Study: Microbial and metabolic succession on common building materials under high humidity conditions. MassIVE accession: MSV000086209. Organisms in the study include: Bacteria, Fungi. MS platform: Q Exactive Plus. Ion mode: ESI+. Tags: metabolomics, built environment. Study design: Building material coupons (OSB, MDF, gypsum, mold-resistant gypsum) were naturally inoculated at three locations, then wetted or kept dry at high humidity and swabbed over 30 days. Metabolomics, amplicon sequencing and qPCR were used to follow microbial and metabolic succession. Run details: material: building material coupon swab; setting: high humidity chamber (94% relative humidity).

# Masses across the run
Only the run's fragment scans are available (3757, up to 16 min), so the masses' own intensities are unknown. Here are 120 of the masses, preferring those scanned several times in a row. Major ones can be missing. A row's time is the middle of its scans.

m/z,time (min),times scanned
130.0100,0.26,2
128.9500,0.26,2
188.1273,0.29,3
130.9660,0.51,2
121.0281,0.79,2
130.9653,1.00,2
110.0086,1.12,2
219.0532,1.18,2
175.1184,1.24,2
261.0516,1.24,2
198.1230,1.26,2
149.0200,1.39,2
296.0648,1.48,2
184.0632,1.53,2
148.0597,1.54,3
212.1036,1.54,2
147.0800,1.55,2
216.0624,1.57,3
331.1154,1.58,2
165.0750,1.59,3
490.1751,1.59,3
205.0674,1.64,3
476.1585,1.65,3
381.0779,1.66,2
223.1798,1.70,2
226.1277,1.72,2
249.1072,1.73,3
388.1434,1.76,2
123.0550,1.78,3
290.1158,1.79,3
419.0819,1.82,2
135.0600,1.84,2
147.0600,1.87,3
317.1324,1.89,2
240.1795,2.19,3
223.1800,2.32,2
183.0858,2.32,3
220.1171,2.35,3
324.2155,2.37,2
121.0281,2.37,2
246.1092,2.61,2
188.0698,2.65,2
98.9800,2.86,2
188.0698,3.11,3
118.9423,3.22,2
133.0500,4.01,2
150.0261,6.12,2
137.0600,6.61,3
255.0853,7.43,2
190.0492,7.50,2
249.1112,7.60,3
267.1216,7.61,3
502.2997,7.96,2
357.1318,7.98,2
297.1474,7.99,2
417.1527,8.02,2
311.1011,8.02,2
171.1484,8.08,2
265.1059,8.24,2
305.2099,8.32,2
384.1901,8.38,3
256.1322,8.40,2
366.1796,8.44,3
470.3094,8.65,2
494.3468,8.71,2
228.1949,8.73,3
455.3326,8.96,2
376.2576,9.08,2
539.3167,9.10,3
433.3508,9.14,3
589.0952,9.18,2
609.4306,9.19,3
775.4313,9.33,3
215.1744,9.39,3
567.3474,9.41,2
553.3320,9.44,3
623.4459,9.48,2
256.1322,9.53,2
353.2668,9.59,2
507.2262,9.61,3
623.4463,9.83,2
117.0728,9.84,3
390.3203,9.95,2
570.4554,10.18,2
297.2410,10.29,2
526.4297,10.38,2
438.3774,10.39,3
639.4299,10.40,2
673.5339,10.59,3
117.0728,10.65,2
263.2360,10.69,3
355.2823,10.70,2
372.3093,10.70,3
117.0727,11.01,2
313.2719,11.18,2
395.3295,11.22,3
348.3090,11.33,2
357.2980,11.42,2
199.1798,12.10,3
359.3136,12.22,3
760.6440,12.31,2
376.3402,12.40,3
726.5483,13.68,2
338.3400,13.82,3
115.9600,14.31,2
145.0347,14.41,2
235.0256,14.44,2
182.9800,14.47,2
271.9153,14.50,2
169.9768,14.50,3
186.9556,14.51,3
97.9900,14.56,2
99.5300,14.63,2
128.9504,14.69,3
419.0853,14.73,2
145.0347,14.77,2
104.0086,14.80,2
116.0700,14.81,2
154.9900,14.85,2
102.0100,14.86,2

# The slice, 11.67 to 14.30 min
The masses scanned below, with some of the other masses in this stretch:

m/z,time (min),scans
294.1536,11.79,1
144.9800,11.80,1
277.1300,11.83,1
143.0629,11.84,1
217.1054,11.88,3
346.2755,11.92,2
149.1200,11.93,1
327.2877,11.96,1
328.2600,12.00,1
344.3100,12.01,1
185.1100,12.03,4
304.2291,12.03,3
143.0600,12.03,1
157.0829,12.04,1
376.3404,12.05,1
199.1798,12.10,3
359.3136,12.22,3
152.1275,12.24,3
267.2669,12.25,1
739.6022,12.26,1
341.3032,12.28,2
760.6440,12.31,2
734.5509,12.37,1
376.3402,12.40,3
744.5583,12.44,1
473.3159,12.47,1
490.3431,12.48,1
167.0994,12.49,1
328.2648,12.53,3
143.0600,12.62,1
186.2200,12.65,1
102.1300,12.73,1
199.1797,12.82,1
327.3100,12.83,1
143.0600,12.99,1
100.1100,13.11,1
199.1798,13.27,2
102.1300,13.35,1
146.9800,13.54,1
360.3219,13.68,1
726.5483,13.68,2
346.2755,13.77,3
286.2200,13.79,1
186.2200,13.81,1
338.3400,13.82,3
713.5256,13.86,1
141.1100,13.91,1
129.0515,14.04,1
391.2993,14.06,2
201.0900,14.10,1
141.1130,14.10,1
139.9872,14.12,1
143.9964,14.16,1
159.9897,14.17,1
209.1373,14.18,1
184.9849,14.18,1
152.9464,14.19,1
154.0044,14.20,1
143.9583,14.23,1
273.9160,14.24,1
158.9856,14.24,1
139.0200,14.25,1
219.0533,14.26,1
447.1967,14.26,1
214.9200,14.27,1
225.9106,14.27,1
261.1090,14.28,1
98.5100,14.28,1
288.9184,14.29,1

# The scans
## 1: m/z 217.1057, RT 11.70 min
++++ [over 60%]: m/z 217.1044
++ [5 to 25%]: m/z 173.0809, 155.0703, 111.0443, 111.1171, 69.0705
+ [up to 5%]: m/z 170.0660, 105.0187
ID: Low-mass fragments fit 155.0703 C8H11O3+, 111.1171 C8H15+, 111.0443 C6H7O2+, 105.0187 C3H5O4+, 69.0705 C5H9+. Formula candidates: C10H17O5+ 0.89. Top candidate: [M+H]+ of C10H16O5.

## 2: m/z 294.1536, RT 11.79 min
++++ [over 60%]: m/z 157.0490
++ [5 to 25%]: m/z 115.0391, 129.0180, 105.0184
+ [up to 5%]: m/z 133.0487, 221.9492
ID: [M+NH4]+ of C12H20O7, probably Triethyl citrate, CCOC(=O)CC(O)(CC(=O)OCC)C(=O)OCC. Class: Carboxylic acids and derivatives.
Possible structures for C12H20O7 [M+NH4]+ (probability): 0.88 Triethyl citrate, CCOC(=O)CC(O)(CC(=O)OCC)C(=O)OCC; 0.12 something else

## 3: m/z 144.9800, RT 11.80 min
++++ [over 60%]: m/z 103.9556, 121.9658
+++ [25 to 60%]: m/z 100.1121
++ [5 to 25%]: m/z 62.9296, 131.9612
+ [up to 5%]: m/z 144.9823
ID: Reads as inorganic or metal-containing ion.

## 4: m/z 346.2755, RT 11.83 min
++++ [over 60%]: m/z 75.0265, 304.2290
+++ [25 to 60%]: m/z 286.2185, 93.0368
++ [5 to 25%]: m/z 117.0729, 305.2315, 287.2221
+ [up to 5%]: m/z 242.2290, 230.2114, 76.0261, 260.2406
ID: Precursor loses C3H6 to 304.2290. Formula candidates: C19H40NO2S+ 0.20.

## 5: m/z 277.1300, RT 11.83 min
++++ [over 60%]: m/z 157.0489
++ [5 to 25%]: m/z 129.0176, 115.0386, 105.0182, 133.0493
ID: Low-mass fragments fit 115.0386 C5H7O3+, 105.0182 C3H5O4+. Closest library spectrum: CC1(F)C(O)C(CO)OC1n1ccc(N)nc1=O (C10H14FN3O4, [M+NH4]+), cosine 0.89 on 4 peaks; too weak to name it.

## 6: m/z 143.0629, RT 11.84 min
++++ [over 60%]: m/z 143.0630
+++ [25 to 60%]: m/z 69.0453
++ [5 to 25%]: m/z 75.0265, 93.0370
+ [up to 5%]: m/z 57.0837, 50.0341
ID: C6H11N2S+; most likely C6H10N2S as [M+H]+. No structure assigned. This scan alone may not settle the call.

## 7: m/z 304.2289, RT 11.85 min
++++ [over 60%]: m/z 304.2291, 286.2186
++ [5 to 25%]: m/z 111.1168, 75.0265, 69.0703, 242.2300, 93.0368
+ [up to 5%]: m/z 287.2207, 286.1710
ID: Precursor loses H2O to 286.2186. Low-mass fragments fit 111.1168 C8H15+, 69.0703 C5H9+. Formula candidates: C16H34NO2S+ 0.59. Top candidate: [M+H]+ of C16H33NO2S.

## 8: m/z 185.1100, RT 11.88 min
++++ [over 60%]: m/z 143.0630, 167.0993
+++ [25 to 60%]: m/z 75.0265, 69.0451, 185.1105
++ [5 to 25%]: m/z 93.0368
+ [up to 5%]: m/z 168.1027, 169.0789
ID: Precursor loses H2O to 167.0993, C3H6 to 143.0630. Low-mass fragments fit 69.0451 C3H5N2+.

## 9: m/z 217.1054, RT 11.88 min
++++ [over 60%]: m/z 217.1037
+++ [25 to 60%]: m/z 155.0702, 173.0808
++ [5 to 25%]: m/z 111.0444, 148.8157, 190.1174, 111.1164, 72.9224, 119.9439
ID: Low-mass fragments fit 155.0702 C8H11O3+, 111.1164 C8H15+. Formula candidates: C10H17O5+ 0.37.

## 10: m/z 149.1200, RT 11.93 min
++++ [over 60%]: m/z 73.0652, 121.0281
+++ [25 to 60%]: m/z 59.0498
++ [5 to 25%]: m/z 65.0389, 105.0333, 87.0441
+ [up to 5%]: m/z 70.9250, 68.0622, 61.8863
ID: No confident match or formula.

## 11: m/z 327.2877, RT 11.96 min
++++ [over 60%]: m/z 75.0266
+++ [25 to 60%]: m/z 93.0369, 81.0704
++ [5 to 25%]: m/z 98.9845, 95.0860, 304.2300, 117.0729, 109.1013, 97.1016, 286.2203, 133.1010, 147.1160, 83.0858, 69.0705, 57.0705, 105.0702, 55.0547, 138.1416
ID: Low-mass fragments fit 109.1013 C8H13+, 97.1016 C7H13+, 95.0860 C7H11+, 83.0858 C6H11+, 81.0704 C6H9+.

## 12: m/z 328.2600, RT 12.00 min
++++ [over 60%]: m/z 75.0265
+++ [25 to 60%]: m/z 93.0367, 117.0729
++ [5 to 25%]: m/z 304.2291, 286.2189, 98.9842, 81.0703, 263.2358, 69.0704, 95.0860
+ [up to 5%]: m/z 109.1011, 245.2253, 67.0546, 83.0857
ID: Low-mass fragments fit 95.0860 C7H11+, 81.0703 C6H9+, 69.0704 C5H9+.

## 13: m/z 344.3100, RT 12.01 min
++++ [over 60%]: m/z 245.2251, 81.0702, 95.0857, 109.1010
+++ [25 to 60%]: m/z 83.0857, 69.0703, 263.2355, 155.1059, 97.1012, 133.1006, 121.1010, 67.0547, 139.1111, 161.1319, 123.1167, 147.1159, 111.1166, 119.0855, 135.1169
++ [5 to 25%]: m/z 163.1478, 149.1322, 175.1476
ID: Low-mass fragments fit 109.1010 C8H13+, 95.0857 C7H11+, 83.0857 C6H11+, 81.0702 C6H9+, 69.0703 C5H9+.

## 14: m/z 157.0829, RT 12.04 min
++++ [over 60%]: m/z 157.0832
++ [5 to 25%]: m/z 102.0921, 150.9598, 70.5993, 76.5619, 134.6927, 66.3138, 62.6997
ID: Ion formula C6H14NaO3+; adduct and structure open. This ion alone may not settle the call.

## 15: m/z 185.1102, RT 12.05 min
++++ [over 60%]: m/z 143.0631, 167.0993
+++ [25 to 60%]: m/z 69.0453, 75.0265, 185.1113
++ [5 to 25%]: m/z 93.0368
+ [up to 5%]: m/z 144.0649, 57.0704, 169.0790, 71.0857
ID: Precursor loses H2O to 167.0993, C3H6 to 143.0631. Low-mass fragments fit 69.0453 C3H5N2+.

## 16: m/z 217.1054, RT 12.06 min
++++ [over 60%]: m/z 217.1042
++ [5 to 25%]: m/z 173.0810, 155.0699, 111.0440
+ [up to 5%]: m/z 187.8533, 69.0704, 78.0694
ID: Low-mass fragments fit 111.0440 C6H7O2+. Formula candidates: C10H17O5+ 0.51. Top candidate: [M+H]+ of C10H16O5.

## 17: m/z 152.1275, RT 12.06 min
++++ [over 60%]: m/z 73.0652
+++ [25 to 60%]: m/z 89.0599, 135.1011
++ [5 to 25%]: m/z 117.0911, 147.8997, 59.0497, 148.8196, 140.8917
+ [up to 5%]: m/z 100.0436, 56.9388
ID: Precursor loses NH3 to 135.1011, H2O + NH3 to 117.0911. [M+NH4]+ of C6H14O3, probably 2-(2-Ethoxyethoxy)ethanol, CCOCCOCCO. Class: Organooxygen compounds.
Possible structures for C6H14O3 [M+NH4]+ (probability): 0.81 2-(2-Ethoxyethoxy)ethanol, CCOCCOCCO; 0.19 something else

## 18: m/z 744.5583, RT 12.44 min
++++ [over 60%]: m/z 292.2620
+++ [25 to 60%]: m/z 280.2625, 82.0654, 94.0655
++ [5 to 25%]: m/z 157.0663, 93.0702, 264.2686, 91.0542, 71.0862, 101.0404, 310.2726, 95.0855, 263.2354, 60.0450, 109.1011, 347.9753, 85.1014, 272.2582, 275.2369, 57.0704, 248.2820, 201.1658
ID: A weak lead: HexCer 35:2;O4, C41H77NO10, [M+H]+.

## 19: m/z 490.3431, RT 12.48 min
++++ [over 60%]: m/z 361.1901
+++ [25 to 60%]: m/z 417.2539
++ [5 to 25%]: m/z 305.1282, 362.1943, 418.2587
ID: Ion formula probably C29H49NO3P+. This ion alone may not settle the call.

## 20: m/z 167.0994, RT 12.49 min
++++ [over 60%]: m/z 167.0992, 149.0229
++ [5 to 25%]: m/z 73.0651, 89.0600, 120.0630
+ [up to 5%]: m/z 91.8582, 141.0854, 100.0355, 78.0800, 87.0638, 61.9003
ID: No confident match or formula.

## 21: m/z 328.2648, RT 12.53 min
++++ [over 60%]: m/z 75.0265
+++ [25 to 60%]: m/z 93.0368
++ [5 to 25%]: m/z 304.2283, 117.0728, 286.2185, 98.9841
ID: Formula candidates: C19H38NOS+ 0.29.

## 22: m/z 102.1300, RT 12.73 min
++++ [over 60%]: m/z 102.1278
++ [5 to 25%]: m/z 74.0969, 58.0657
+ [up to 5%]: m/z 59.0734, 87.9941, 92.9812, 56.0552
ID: C6H16N+; most likely C6H15N as [M+H]+. No structure assigned.
Possible structures for C6H15N [M+H]+ (probability): 0.32 Triethylamine, CCN(CC)CC; 0.23 hexylamine, CCCCCCN; 0.45 something else

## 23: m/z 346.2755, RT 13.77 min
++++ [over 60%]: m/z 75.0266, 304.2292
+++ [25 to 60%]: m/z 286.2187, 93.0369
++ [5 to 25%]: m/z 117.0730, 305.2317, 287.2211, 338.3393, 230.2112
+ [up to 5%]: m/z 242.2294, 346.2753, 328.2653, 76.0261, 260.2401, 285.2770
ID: Formula only (level 4): C19H39NO2S, [M+H]+.

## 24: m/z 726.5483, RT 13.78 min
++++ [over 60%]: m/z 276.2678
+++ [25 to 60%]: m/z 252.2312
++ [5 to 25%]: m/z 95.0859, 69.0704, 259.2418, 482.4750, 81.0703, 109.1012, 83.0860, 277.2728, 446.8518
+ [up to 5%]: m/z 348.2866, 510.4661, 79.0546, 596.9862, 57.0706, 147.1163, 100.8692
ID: C41H76NO9+; most likely C41H75NO9 as [M+H]+. No structure assigned.

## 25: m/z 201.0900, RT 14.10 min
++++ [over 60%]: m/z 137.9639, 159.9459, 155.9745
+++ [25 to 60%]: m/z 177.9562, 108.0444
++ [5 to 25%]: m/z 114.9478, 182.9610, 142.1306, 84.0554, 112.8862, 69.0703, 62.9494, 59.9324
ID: Low-mass fragments fit 84.0554 C3H6N3+, 69.0703 C5H9+.

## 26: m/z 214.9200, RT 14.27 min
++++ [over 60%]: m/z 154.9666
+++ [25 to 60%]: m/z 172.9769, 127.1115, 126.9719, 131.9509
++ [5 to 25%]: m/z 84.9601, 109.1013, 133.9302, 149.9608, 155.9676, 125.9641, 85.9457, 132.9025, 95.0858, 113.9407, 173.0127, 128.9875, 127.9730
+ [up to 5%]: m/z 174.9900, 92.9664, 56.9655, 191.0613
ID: Reads as inorganic or metal-containing ion.

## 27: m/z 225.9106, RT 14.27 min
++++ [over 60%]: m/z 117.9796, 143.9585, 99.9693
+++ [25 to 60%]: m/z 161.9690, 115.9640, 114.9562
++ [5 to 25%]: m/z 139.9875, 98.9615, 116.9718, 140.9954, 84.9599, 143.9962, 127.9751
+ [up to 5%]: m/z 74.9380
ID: Reads as inorganic or metal-containing ion.

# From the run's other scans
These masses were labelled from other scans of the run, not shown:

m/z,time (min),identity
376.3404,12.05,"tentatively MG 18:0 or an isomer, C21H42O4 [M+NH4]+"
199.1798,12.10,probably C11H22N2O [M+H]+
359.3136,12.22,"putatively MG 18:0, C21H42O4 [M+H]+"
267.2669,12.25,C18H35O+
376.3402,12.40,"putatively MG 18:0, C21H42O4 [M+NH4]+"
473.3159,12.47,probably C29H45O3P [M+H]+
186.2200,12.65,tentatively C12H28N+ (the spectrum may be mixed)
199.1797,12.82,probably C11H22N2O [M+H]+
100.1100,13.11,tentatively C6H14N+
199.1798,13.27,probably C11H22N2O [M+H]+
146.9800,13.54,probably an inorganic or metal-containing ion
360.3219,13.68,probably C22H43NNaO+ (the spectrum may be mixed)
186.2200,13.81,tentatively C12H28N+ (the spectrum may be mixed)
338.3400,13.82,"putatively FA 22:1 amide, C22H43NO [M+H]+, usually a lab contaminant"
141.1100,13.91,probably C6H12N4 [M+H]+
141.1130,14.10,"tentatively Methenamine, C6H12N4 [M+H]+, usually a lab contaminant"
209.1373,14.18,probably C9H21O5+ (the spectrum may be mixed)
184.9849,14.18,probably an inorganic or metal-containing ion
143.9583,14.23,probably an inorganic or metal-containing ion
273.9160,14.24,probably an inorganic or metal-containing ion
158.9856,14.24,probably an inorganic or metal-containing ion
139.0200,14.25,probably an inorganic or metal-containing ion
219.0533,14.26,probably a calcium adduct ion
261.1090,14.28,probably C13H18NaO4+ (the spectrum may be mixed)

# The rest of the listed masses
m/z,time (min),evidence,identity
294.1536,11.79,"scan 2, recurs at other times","likely Triethyl citrate, C12H20O7 [M+NH4]+, usually a lab contaminant (perhaps background, or a peak's tail)"
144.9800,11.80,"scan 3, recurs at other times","probably an inorganic or metal-containing ion (perhaps background, or a peak's tail)"
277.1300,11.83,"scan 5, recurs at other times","no label (perhaps background, or a peak's tail)"
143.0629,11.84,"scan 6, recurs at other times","probably C6H10N2S [M+H]+ (perhaps background, or a peak's tail)"
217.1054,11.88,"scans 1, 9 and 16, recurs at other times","no label (perhaps background, or a peak's tail)"
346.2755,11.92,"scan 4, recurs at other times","no label (perhaps background, or a peak's tail)"
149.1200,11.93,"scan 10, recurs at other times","no label (perhaps background, or a peak's tail)"
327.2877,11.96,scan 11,no label
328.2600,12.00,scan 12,no label
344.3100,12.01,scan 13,no label
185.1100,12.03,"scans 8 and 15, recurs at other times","no label (perhaps background, or a peak's tail)"
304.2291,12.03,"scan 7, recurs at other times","no label (perhaps background, or a peak's tail)"
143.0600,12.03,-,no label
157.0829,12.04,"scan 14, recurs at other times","probably C6H14NaO3+ (perhaps background, or a peak's tail)"
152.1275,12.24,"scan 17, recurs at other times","likely 2-(2-Ethoxyethoxy)ethanol, C6H14O3 [M+NH4]+, usually a lab contaminant (perhaps background, or a peak's tail)"
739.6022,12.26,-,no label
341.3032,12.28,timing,probably [M+H-H2O]+ of the molecule that gives 359.3136 (putatively MG 18:0)
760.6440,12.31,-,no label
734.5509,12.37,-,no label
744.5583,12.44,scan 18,"tentatively HexCer 35:2;O4, C41H77NO10 [M+H]+"
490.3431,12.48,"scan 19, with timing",probably [M+NH4]+ of the molecule that gives 473.3159 (C29H45O3P)
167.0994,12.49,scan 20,no label
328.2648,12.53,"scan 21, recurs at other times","no label (perhaps background, or a peak's tail)"
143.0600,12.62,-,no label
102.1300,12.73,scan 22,probably C6H15N [M+H]+
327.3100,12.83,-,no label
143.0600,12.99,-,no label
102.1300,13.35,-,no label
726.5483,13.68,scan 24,probably C41H75NO9 [M+H]+
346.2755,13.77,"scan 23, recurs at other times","probably C19H39NO2S [M+H]+ (perhaps background, or a peak's tail)"
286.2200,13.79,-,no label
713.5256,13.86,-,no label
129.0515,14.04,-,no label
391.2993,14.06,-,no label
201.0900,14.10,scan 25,no label
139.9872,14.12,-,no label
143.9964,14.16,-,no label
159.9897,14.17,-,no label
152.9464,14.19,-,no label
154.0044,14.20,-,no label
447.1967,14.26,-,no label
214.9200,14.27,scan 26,probably an inorganic or metal-containing ion
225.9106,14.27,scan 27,probably an inorganic or metal-containing ion
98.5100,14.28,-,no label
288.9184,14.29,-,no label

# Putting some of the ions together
- At 12.22 min, 2 masses probably come from one molecule, putatively MG 18:0 (C21H42O4): 359.3136 [M+H]+ and 341.3032 [M+H-H2O]+.
- At 12.47 min, 2 masses probably come from one molecule, C29H45O3P: 473.3159 [M+H]+ and 490.3431 [M+NH4]+.